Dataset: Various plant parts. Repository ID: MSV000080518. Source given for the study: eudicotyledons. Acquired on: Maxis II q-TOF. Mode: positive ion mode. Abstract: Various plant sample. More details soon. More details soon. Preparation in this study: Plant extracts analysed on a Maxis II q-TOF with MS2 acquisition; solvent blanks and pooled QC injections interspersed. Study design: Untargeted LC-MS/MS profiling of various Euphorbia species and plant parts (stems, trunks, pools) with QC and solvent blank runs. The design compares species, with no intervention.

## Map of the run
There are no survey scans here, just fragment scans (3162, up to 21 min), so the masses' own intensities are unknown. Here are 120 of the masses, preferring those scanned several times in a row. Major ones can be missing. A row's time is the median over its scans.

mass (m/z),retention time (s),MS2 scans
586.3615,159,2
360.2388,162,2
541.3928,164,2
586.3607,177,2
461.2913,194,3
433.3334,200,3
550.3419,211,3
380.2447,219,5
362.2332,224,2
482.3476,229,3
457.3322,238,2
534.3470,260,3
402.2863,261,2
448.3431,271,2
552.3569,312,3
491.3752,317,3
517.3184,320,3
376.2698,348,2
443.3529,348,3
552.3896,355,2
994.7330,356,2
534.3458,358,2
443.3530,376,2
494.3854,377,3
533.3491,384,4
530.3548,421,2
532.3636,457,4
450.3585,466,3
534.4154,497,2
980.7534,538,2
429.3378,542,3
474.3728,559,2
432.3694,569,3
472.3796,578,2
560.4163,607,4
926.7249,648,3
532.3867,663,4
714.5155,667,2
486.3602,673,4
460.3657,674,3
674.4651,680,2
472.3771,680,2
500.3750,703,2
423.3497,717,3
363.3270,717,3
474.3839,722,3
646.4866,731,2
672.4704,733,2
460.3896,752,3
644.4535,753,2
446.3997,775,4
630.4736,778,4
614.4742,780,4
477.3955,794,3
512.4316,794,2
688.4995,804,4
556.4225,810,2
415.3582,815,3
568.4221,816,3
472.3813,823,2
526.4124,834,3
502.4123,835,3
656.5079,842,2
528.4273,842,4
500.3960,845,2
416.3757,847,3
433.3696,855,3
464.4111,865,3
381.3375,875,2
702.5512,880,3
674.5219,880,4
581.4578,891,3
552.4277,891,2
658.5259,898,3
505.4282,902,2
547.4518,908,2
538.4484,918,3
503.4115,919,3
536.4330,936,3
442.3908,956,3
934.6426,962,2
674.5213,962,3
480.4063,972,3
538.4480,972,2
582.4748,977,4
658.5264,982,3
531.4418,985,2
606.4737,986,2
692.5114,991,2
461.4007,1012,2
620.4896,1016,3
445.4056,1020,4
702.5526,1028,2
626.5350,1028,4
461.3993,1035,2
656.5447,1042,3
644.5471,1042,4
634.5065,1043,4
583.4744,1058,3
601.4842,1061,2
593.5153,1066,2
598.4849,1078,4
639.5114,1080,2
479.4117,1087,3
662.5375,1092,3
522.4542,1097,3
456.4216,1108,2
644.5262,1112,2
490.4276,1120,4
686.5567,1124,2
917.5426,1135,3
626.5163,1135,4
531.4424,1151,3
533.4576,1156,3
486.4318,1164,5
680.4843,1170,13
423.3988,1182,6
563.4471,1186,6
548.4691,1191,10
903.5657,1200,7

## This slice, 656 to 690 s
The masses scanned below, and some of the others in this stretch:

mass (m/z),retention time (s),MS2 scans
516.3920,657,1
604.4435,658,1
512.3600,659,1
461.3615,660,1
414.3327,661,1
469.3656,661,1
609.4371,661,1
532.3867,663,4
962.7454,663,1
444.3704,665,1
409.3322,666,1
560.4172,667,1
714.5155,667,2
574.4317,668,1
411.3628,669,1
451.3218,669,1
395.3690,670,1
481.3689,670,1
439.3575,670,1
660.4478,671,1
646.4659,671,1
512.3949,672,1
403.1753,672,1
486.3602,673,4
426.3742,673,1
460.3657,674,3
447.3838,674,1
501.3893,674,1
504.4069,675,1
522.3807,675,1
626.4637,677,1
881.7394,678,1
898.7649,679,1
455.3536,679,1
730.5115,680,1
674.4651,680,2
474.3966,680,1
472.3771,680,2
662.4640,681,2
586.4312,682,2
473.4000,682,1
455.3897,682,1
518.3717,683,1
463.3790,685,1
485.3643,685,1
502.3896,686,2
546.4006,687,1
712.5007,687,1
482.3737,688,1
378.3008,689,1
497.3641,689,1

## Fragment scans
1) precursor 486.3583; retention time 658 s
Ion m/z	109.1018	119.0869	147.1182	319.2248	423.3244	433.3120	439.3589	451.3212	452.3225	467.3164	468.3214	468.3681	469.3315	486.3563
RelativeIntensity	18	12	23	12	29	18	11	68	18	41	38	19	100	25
C30H48NO4+; most likely C30H44O4 as [M+NH4]+. No structure assigned. This scan alone may not settle the call.
Fragment ions: 109.1018 C8H13+; 119.0869 C9H11+; 433.3120 C30H41O2+ loss of 2 H2O + NH3; 451.3212 C30H43O3+ loss of H2O + NH3; 469.3315 C30H45O4+ loss of NH3; 486.3563 precursor

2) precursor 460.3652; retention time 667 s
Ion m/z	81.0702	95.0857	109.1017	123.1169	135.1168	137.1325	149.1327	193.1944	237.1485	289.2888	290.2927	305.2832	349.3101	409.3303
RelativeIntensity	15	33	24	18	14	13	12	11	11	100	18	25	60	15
C25H50NO6+; most likely C25H46O6 as [M+NH4]+. No structure assigned.
Fragment ions: 81.0702 C6H9+; 95.0857 C7H11+; 109.1017 C8H13+; 137.1325 C10H17+; 237.1485 C14H21O3+; 349.3101 C23H41O2+

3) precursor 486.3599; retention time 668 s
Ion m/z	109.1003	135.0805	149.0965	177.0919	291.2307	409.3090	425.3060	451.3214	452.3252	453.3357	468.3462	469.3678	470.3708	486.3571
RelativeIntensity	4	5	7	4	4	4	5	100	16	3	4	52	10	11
Ion formula probably C30H48NO4+.
Structure candidates for C30H44O4 [M+NH4]+, most likely first: ganoderic acid TR 1, CC(=CCCC(C)C1CC(O)C2(C)C3=CCC4C(C)(C)C(=O)CCC4(C)C3=CCC12C)C(=O)O, p=20%; CC1=CC(O)(CC(C)C2CCC3(C)C4=CCC5C(C)(C)C(=O)CCC5(C)C4CCC23C)OC1=O, p=4%; Tyromycic acid d, CC(=CCCC(C)C1CCC2(C)C3=CCC4C(C)(C)C(=O)CCC4(C)C3=CC(O)C12C)C(=O)O, p=4%; other, p=72%
Fragment ions: 135.0805 C9H11O+; 149.0965 C10H13O+; 409.3090 C28H41O2+ loss of C2H7NO2; 425.3060 C28H41O3+ loss of C2H7NO; 451.3214 C30H43O3+ loss of H2O + NH3; 468.3462 C30H46NO3+ loss of H2O; 486.3571 precursor

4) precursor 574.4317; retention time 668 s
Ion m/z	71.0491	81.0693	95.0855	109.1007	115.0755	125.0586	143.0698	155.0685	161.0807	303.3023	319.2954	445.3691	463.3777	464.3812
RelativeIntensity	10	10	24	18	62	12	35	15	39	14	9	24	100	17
Small ions: 95.0855 C7H11+. Formula: undetermined. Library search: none.

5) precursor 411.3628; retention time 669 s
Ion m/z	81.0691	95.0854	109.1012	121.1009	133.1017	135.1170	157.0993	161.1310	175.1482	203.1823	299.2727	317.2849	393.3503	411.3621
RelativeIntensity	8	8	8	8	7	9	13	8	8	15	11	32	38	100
Composition C29H47O+; not identified further.
Fragment ions: 81.0691 C6H9+; 95.0854 C7H11+; 109.1012 C8H13+; 299.2727 C22H35+; 317.2849 C22H37O+ loss of C7H10; 411.3621 precursor

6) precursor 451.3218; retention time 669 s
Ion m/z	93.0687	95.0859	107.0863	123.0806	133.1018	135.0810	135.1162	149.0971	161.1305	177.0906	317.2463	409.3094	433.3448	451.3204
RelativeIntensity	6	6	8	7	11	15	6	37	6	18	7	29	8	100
Comes out with scan 1, and the two masses fit one molecule, C30H44O4, as [M+NH4]+ there and [M+H-H2O]+ here. From this scan alone: Small ions: 149.0971 C10H13O+, 107.0863 C8H11+, 95.0859 C7H11+. Formula: undetermined. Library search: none.

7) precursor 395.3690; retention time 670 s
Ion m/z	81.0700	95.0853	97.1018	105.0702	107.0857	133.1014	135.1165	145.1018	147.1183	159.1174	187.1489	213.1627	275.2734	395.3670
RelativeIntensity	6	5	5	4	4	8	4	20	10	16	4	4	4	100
Ion formula probably C29H47+. Class: Steroids and steroid derivatives.
Structure candidates, most likely first: Ikshusterol, CCC(CCC(C)C1CCC2C3C(O)C=C4CC(O)CCC4(C)C3CCC12C)C(C)C as [M+H-2H2O]+, p=19%; Stigmast-4-ene-3,6-diol, CCC(CCC(C)C1CCC2C3CC(O)C4=CC(O)CCC4(C)C3CCC12C)C(C)C as [M+H-2H2O]+, p=4%; CCC(CCC(C)C1CCC2C3C=CC4=CC=CCC4(C)C3CCC12C)C(C)C as [M+H]+, p=4%; other, p=73%
Fragment ions: 81.0700 C6H9+; 95.0853 C7H11+; 97.1018 C7H13+; 105.0702 C8H9+; 107.0857 C8H11+; 145.1018 C11H13+; 187.1489 C14H19+; 275.2734 C20H35+; 395.3670 precursor

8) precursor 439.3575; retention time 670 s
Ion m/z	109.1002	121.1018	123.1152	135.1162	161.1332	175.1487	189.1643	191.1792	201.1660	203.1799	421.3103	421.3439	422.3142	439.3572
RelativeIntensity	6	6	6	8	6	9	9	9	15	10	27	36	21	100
Composition C30H47O2+; not identified further. This scan alone may not settle the call.

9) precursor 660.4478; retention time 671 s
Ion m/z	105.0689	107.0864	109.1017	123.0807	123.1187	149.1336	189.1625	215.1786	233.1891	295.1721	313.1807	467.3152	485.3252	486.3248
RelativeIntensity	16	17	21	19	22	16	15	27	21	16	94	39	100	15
Ion formula probably C38H62NO8+. This scan alone may not settle the call.
Fragment ions: 107.0864 C8H11+; 109.1017 C8H13+; 123.0807 C8H11O+; 295.1721 C20H23O2+; 313.1807 C20H25O3+; 467.3152 C30H43O4+; 485.3252 C30H45O5+; 486.3248 C29H44NO5+

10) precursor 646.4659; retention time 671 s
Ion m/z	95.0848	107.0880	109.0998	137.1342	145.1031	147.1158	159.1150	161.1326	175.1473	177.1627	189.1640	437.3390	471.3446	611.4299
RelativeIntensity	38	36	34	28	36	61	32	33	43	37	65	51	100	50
Losses from the precursor: H2O + NH3 to 611.4299. Formula: undetermined. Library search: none.

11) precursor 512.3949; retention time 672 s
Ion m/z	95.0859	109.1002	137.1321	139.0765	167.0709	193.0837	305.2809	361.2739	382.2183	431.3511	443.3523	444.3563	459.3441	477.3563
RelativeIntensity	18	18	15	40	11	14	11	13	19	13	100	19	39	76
Ion formula probably C29H54NO6+.

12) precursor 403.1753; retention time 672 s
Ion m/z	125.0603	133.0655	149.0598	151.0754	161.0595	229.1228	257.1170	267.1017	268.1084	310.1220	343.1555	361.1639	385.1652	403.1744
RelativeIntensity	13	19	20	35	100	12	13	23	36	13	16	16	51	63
C22H27O7+; most likely C22H26O7 as [M+H]+. No structure assigned.
Fragment ions: 125.0603 C7H9O2+; 133.0655 C9H9O+; 149.0598 C9H9O2+; 151.0754 C9H11O2+; 161.0595 C10H9O2+; 229.1228 C15H17O2+; 257.1170 C16H17O3+; 267.1017 C17H15O3+; 310.1220 C19H18O4+•; 343.1555 C20H23O5+ loss of C2H4O2; 361.1639 C20H25O6+ loss of C2H2O; 385.1652 C22H25O6+ loss of H2O; 403.1744 precursor

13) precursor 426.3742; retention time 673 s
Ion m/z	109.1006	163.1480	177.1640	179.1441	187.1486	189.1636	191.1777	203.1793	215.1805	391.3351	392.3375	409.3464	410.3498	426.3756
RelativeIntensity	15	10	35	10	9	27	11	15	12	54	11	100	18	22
Ion formula probably C29H48NO+.
Fragment ions: 109.1006 C8H13+; 177.1640 C13H21+; 179.1441 C12H19O+; 187.1486 C14H19+; 189.1636 C14H21+; 203.1793 C15H23+; 215.1805 C16H23+; 391.3351 C29H43+ loss of H2O + NH3; 409.3464 C29H45O+ loss of NH3; 426.3756 precursor

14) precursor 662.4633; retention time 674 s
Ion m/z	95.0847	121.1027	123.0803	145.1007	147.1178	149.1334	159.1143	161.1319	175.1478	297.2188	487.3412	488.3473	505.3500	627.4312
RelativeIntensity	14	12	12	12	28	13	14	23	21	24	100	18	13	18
Ion formula probably C38H64NO8+.
Fragment ions: 123.0803 C8H11O+; 145.1007 C11H13+; 487.3412 C30H47O5+; 627.4312 C38H59O7+ loss of H2O + NH3

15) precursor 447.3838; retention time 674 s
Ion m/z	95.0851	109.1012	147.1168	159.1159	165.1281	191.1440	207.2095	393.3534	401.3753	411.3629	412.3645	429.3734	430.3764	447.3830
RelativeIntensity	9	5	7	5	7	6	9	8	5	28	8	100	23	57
Ion formula probably C29H51O3+.
Fragment ions: 95.0851 C7H11+; 109.1012 C8H13+; 165.1281 C11H17O+; 191.1440 C13H19O+; 393.3534 C29H45+ loss of 3 H2O; 411.3629 C29H47O+ loss of 2 H2O; 429.3734 C29H49O2+ loss of H2O; 447.3830 precursor

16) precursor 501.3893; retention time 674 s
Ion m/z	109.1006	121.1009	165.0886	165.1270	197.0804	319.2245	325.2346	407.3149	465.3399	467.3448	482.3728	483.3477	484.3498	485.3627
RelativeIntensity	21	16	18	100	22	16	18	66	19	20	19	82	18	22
Formula: undetermined. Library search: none.

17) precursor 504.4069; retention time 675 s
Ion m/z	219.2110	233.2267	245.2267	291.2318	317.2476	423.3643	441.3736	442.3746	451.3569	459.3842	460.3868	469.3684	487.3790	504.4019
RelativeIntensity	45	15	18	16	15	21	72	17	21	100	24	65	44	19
Composition C31H54NO4+; not identified further.
Fragment ions: 219.2110 C16H27+; 233.2267 C17H29+; 245.2267 C18H29+; 291.2318 C19H31O2+; 317.2476 C21H33O2+; 423.3643 C30H47O+; 441.3736 C30H49O2+ loss of CH5NO2; 451.3569 C31H47O2+ loss of 2 H2O + NH3; 459.3842 C30H51O3+ loss of CH3NO; 469.3684 C31H49O3+ loss of H2O + NH3; 487.3790 C31H51O4+ loss of NH3; 504.4019 precursor

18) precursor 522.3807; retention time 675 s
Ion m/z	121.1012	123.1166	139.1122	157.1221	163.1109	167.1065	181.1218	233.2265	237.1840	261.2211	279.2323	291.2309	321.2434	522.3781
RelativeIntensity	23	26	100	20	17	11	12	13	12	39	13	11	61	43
Formula: undetermined. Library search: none.

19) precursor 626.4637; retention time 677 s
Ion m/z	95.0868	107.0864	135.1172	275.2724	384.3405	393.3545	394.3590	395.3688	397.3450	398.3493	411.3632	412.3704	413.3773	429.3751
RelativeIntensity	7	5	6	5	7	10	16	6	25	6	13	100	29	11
C35H64NO8+; most likely C35H60O8 as [M+NH4]+. No structure assigned. This scan alone may not settle the call.
Fragment ions: 95.0868 C7H11+; 107.0864 C8H11+; 412.3704 C29H48O+•; 413.3773 C29H49O+; 429.3751 C29H49O2+

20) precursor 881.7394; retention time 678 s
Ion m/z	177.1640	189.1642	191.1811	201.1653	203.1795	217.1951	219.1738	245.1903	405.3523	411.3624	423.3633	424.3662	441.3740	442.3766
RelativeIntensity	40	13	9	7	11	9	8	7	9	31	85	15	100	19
Composition C60H97O4+; not identified further.
Fragment ions: 177.1640 C13H21+; 189.1642 C14H21+; 191.1811 C14H23+; 201.1653 C15H21+; 203.1795 C15H23+; 217.1951 C16H25+; 219.1738 C15H23O+; 245.1903 C17H25O+; 405.3523 C30H45+; 411.3624 C29H47O+; 423.3633 C30H47O+; 441.3740 C30H49O2+

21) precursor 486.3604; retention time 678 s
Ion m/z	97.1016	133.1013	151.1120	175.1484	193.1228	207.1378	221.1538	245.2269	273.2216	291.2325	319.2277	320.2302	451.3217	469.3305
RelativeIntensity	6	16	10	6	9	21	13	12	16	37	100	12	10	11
Ion formula probably C30H48NO4+. This scan alone may not settle the call.
Structure candidates for C30H44O4 [M+NH4]+, most likely first: ganoderic acid TR 1, CC(=CCCC(C)C1CC(O)C2(C)C3=CCC4C(C)(C)C(=O)CCC4(C)C3=CCC12C)C(=O)O, p=13%; CC1=CC(O)(CC(C)C2CCC3(C)C4=CCC5C(C)(C)C(=O)CCC5(C)C4CCC23C)OC1=O, p=3%; other, p=84%
Fragment ions: 97.1016 C7H13+; 151.1120 C10H15O+; 193.1228 C12H17O2+; 207.1378 C13H19O2+; 221.1538 C14H21O2+; 245.2269 C18H29+; 273.2216 C19H29O+; 291.2325 C19H31O2+; 319.2277 C20H31O3+; 451.3217 C30H43O3+ loss of H2O + NH3; 469.3305 C30H45O4+ loss of NH3

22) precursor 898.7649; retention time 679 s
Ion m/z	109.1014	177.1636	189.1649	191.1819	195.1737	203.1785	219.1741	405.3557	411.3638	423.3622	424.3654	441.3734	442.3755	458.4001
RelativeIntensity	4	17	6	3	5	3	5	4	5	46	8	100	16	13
Ion formula probably C60H100NO4+. Another ion of the same compound would help confirm this.
Fragment ions: 109.1014 C8H13+; 177.1636 C13H21+; 189.1649 C14H21+; 219.1741 C15H23O+; 411.3638 C29H47O+; 423.3622 C30H47O+; 441.3734 C30H49O2+; 458.4001 C30H52NO2+

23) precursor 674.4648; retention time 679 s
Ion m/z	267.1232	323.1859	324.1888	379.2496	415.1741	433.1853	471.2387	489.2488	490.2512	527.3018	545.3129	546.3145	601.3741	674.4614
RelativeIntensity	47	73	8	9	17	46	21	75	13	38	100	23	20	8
Tentatively CC(C)(C)c1cc(CCC(=O)OCC(CO)(CO)COC(=O)CCc2cc(C(C)(C)C)c(O)c(C(C)(C)C)c2)cc(C(C)(C)C)c1O or a related isomer (C39H60O8, [M+NH4]+). Class: Benzene and substituted derivatives.
Structure candidates for C39H60O8 [M+NH4]+, most likely first: CC(C)(C)c1cc(CCC(=O)OCC(CO)(CO)COC(=O)CCc2cc(C(C)(C)C)c(O)c(C(C)(C)C)c2)cc(C(C)(C)C)c1O, p=43%; other, p=57%
Fragment ions: 267.1232 C14H19O5+; 323.1859 C18H27O5+; 379.2496 C22H35O5+; 433.1853 C23H29O8+; 489.2488 C27H37O8+; 545.3129 C31H45O8+; 601.3741 C35H53O8+ loss of C4H11N; 674.4614 precursor

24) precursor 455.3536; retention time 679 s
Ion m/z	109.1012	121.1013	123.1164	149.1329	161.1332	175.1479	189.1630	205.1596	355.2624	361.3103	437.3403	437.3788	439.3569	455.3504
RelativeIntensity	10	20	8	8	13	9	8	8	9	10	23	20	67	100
Composition C30H47O3+; not identified further.
Fragment ions: 109.1012 C8H13+; 205.1596 C14H21O+; 355.2624 C24H35O2+; 361.3103 C24H41O2+ loss of C6H6O; 437.3403 C30H45O2+ loss of H2O; 455.3504 precursor

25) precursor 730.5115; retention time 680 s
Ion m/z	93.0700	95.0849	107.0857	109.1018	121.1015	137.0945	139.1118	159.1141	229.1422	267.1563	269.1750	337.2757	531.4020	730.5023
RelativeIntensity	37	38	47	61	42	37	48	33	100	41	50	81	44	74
Small ions: 109.1018 C8H13+, 107.0857 C8H11+, 93.0700 C7H9+. Formula: undetermined. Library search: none.

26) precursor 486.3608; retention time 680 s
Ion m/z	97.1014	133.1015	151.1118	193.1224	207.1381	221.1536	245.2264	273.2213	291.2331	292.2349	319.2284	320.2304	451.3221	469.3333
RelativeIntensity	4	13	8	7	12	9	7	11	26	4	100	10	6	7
Ion formula probably C30H48NO4+. This scan alone may not settle the call.
Structure candidates for C30H44O4 [M+NH4]+, most likely first: ganoderic acid TR 1, CC(=CCCC(C)C1CC(O)C2(C)C3=CCC4C(C)(C)C(=O)CCC4(C)C3=CCC12C)C(=O)O, p=11%; other, p=89%
Fragment ions: 151.1118 C10H15O+; 193.1224 C12H17O2+; 207.1381 C13H19O2+; 221.1536 C14H21O2+; 245.2264 C18H29+; 273.2213 C19H29O+; 291.2331 C19H31O2+; 319.2284 C20H31O3+; 451.3221 C30H43O3+ loss of H2O + NH3; 469.3333 C30H45O4+ loss of NH3

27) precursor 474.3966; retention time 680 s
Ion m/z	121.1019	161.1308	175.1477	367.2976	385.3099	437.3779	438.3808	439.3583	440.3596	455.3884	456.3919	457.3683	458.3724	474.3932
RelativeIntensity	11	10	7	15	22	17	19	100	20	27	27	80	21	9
C30H52NO3+; most likely C30H48O3 as [M+NH4]+. No structure assigned.
Fragment ions: 385.3099 C26H41O2+ loss of C4H11NO; 439.3583 C30H47O2+ loss of H2O + NH3; 457.3683 C30H49O3+ loss of NH3; 474.3932 precursor

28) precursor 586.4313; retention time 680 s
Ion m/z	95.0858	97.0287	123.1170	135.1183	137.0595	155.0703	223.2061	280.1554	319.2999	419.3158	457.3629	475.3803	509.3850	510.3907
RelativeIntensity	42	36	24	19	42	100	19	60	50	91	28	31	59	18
Small ions: 95.0858 C7H11+. Formula: undetermined. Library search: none.

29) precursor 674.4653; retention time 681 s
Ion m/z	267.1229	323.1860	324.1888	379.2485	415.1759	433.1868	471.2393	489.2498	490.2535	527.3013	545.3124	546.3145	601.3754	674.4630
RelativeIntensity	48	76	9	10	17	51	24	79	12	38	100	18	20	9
Tentatively CC(C)(C)c1cc(CCC(=O)OCC(CO)(CO)COC(=O)CCc2cc(C(C)(C)C)c(O)c(C(C)(C)C)c2)cc(C(C)(C)C)c1O or a related isomer (C39H60O8, [M+NH4]+). Class: Benzene and substituted derivatives.
Structure candidates for C39H60O8 [M+NH4]+, most likely first: CC(C)(C)c1cc(CCC(=O)OCC(CO)(CO)COC(=O)CCc2cc(C(C)(C)C)c(O)c(C(C)(C)C)c2)cc(C(C)(C)C)c1O, p=43%; other, p=57%
Fragment ions: 267.1229 C14H19O5+; 323.1860 C18H27O5+; 379.2485 C22H35O5+; 433.1868 C23H29O8+; 489.2498 C27H37O8+; 545.3124 C31H45O8+; 601.3754 C35H53O8+ loss of C4H11N; 674.4630 precursor

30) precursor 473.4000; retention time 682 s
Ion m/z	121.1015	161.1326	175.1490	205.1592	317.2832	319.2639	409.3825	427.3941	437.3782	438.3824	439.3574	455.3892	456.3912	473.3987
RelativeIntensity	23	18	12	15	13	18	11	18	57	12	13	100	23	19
C31H53O3+; most likely C31H52O3 as [M+H]+. No structure assigned.
Fragment ions: 205.1592 C14H21O+; 317.2832 C22H37O+; 319.2639 C21H35O2+; 409.3825 C30H49+ loss of CH2O2 + H2O; 427.3941 C30H51O+ loss of CH2O2; 437.3782 C31H49O+ loss of 2 H2O; 439.3574 C30H47O2+; 455.3892 C31H51O2+ loss of H2O; 473.3987 precursor

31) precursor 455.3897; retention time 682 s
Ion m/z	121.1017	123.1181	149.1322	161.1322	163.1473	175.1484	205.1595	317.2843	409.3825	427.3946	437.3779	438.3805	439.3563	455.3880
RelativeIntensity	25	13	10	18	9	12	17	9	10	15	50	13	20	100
Composition C31H51O2+; not identified further.
Fragment ions: 205.1595 C14H21O+; 317.2843 C22H37O+; 409.3825 C30H49+ loss of CH2O2; 427.3946 C30H51O+ loss of CO; 437.3779 C31H49O+ loss of H2O; 439.3563 C30H47O2+ loss of CH4; 455.3880 precursor

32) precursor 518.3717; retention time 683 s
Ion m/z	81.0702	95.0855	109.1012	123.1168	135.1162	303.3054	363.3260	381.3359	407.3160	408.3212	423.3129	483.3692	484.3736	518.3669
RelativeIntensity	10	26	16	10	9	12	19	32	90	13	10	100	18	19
Small ions: 109.1012 C8H13+, 95.0855 C7H11+, 81.0702 C6H9+. Formula: undetermined. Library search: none.

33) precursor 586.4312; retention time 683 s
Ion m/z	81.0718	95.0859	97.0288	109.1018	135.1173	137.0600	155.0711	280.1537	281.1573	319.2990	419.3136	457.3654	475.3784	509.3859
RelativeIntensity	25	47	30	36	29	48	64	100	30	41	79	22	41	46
Small ions: 109.1018 C8H13+, 95.0859 C7H11+. Formula: undetermined. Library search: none.

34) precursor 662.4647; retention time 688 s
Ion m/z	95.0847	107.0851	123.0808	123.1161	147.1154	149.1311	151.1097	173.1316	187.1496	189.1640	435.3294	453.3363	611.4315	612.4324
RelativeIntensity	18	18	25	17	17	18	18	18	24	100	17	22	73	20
Ion formula probably C38H64NO8+.
Fragment ions: 107.0851 C8H11+; 123.0808 C8H11O+; 187.1496 C14H19+; 189.1640 C14H21+; 453.3363 C30H45O3+

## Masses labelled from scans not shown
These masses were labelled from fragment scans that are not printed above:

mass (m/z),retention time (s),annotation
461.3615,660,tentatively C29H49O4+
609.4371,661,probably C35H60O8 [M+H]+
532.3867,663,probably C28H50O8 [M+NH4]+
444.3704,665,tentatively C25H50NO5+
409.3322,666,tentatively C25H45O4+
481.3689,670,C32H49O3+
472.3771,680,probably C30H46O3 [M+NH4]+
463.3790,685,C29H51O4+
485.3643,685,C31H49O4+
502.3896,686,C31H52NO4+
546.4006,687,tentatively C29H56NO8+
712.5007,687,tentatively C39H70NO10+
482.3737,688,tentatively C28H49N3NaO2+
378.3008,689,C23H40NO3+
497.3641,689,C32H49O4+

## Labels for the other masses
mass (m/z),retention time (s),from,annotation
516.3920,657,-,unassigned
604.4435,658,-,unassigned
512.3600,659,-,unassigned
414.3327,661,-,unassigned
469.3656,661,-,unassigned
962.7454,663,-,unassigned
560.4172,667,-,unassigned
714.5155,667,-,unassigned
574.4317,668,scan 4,unassigned
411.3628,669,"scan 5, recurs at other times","C29H47O+ (perhaps background, or a peak's tail)"
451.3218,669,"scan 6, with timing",probably [M+H-H2O]+ of the molecule that gives 486.3602 (C30H44O4)
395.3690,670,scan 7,tentatively C29H47+
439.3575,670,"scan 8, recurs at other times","probably C30H47O2+ (perhaps background, or a peak's tail)"
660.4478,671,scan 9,tentatively C38H62NO8+
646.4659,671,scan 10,unassigned
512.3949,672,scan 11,tentatively C29H54NO6+
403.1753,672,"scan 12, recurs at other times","probably C22H26O7 [M+H]+ (perhaps background, or a peak's tail)"
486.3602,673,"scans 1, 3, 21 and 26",probably C30H44O4 [M+NH4]+
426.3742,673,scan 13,tentatively C29H48NO+
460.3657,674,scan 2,probably C25H46O6 [M+NH4]+
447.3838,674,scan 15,tentatively C29H51O3+
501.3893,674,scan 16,unassigned
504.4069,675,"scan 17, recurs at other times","C31H54NO4+ (perhaps background, or a peak's tail)"
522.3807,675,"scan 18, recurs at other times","unassigned (perhaps background, or a peak's tail)"
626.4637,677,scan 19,probably C35H60O8 [M+NH4]+
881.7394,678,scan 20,C60H97O4+
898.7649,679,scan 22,tentatively C60H100NO4+
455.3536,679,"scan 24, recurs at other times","C30H47O3+ (perhaps background, or a peak's tail)"
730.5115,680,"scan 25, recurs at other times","unassigned (perhaps background, or a peak's tail)"
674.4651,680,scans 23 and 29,"tentatively CC(C)(C)c1cc(CCC(=O)OCC(CO)(CO)COC(=O)CCc2cc(C(C)(C)C)c(O)c(C(C)(C)C)c2)cc(C(C)(C)C)c1O or an isomer, C39H60O8 [M+NH4]+, usually a lab contaminant"
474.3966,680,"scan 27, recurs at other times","probably C30H48O3 [M+NH4]+ (perhaps background, or a peak's tail)"
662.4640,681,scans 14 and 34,tentatively C38H64NO8+
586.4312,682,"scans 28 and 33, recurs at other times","unassigned (perhaps background, or a peak's tail)"
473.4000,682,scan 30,probably C31H52O3 [M+H]+
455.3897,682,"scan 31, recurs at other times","C31H51O2+ (perhaps background, or a peak's tail)"
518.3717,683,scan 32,unassigned

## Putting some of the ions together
- At 673 s, 2 masses probably come from one molecule, C30H44O4: 486.3602 [M+NH4]+ and 451.3218 [M+H-H2O]+.